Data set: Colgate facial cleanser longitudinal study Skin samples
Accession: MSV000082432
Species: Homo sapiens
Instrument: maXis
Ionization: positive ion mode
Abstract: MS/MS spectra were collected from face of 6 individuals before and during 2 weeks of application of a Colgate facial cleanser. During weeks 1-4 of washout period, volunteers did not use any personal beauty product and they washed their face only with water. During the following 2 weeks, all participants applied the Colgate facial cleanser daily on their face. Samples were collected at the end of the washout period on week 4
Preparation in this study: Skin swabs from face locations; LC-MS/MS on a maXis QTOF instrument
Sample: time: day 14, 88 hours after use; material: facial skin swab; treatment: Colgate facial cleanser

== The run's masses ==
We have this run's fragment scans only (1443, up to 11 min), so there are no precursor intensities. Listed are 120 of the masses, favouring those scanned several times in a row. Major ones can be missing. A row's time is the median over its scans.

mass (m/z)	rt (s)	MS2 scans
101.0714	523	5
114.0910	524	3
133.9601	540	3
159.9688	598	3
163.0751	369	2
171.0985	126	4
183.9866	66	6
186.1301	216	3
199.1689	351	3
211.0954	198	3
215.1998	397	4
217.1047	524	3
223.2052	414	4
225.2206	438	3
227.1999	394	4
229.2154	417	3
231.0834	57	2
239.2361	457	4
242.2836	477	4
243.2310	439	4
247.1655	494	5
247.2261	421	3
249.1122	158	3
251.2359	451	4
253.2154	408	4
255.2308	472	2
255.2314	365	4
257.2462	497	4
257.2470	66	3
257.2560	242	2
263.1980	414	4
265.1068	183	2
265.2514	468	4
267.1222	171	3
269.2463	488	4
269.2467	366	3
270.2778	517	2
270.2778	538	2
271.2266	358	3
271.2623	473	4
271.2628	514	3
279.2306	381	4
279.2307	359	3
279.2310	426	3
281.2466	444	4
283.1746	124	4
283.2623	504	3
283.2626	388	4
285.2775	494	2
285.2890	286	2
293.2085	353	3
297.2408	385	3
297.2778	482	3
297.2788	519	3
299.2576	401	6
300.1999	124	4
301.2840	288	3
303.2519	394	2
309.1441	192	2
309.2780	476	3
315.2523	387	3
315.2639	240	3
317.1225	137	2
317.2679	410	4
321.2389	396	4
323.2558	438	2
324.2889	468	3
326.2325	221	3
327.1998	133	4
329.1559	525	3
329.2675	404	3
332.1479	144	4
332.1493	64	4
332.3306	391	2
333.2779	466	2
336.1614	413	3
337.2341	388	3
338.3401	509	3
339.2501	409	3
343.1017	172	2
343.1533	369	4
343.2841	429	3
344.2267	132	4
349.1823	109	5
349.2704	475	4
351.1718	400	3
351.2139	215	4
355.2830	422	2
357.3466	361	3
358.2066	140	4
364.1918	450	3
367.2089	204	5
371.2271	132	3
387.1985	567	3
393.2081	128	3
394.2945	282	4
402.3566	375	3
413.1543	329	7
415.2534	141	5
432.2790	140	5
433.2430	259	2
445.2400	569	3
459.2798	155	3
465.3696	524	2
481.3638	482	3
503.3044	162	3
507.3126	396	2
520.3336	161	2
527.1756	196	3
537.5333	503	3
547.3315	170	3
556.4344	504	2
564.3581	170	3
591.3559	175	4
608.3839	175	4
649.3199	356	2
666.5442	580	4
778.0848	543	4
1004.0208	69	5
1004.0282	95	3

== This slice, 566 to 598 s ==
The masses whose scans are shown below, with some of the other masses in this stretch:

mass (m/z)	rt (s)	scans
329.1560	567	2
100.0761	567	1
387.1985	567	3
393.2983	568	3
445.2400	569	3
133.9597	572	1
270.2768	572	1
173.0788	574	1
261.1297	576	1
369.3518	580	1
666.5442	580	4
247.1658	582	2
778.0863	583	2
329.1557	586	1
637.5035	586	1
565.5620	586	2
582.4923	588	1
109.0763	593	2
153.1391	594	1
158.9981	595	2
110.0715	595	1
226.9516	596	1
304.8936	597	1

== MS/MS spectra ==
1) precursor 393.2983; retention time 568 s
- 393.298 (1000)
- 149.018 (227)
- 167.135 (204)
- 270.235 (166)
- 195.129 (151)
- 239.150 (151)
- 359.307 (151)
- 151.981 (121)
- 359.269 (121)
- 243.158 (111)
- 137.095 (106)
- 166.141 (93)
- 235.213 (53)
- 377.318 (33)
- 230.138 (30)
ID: Best ion formula, uncertain: C22H42NaO4+. This ion alone may not settle the call.

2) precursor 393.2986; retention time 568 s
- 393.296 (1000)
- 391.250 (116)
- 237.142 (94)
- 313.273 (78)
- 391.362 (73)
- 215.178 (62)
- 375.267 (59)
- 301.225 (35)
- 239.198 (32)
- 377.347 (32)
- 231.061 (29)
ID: Best ion formula, uncertain: C22H42NaO4+. This ion alone may not settle the call.

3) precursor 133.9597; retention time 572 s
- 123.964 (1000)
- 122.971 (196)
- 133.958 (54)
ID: Reads as inorganic or metal-containing ion. A better scan would help confirm this.

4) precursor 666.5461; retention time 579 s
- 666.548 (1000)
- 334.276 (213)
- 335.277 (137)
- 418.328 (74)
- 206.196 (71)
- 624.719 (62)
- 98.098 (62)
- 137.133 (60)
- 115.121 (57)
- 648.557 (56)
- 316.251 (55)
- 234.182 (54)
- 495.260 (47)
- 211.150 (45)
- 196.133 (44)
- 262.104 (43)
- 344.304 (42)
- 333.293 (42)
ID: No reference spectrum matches. Formula: undetermined. Fragments with one fitting formula: 137.133 C10H17+, 98.098 C6H12N+.

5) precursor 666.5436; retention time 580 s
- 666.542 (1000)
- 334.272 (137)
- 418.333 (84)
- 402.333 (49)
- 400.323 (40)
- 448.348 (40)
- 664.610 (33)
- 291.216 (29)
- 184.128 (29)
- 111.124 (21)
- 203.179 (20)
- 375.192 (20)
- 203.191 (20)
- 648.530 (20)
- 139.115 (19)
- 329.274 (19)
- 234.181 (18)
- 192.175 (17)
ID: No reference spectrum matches. Formula: undetermined. Losses from the precursor: H2O to 648.530.

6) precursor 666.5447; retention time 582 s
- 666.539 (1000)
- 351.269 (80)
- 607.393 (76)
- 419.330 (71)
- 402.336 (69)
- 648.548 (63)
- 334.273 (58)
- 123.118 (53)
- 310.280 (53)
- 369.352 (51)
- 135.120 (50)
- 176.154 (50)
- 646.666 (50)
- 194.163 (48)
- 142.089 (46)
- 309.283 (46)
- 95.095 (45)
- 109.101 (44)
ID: Best ion formula, uncertain: C43H72NO4+.

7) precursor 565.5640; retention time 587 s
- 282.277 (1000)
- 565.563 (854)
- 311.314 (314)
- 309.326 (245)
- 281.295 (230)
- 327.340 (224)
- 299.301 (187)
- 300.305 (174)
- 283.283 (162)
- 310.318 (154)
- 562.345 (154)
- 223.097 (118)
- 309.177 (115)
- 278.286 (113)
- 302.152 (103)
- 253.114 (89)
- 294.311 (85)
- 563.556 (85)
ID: Ion formula C36H73N2O2+; adduct and structure open. A better scan would help confirm this.

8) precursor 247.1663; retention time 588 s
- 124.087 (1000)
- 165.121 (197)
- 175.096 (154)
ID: Ion formula C12H19N6+; adduct and structure open. A better scan would help confirm this.
Peak assignments:
  124.087 C6H10N3+

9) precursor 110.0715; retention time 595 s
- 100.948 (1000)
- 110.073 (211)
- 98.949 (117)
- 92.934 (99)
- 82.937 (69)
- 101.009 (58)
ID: Best ion formula, uncertain: C5H8N3+. A better scan would help confirm this. Some main peaks are unassigned, so the spectrum may be mixed.

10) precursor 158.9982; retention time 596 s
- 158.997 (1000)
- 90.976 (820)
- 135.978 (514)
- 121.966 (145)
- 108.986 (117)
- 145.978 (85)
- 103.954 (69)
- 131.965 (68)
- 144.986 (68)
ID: Reads as inorganic or metal-containing ion.

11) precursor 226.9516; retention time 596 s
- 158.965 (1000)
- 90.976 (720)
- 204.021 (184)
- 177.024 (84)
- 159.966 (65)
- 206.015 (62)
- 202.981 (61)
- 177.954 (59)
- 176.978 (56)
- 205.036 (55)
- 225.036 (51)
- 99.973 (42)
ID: Reads as salt cluster ion. A better scan would help confirm this.

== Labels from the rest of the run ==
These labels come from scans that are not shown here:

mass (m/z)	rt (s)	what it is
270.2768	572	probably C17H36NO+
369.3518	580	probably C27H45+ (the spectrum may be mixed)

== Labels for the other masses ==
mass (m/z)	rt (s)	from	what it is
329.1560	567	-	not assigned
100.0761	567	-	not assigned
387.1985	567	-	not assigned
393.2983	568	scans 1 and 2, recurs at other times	tentatively C22H42NaO4+ (perhaps background, or a peak's tail)
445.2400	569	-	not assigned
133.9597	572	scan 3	probably an inorganic or metal-containing ion
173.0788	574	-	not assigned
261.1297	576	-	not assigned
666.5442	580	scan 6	tentatively C43H72NO4+
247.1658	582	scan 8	probably C12H19N6+
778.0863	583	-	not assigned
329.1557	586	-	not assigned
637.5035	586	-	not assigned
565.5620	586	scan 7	probably C36H73N2O2+
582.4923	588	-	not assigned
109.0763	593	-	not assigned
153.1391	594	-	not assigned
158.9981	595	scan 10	probably an inorganic or metal-containing ion
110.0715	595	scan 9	tentatively C5H8N3+ (the spectrum may be mixed)
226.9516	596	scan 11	probably a salt cluster ion
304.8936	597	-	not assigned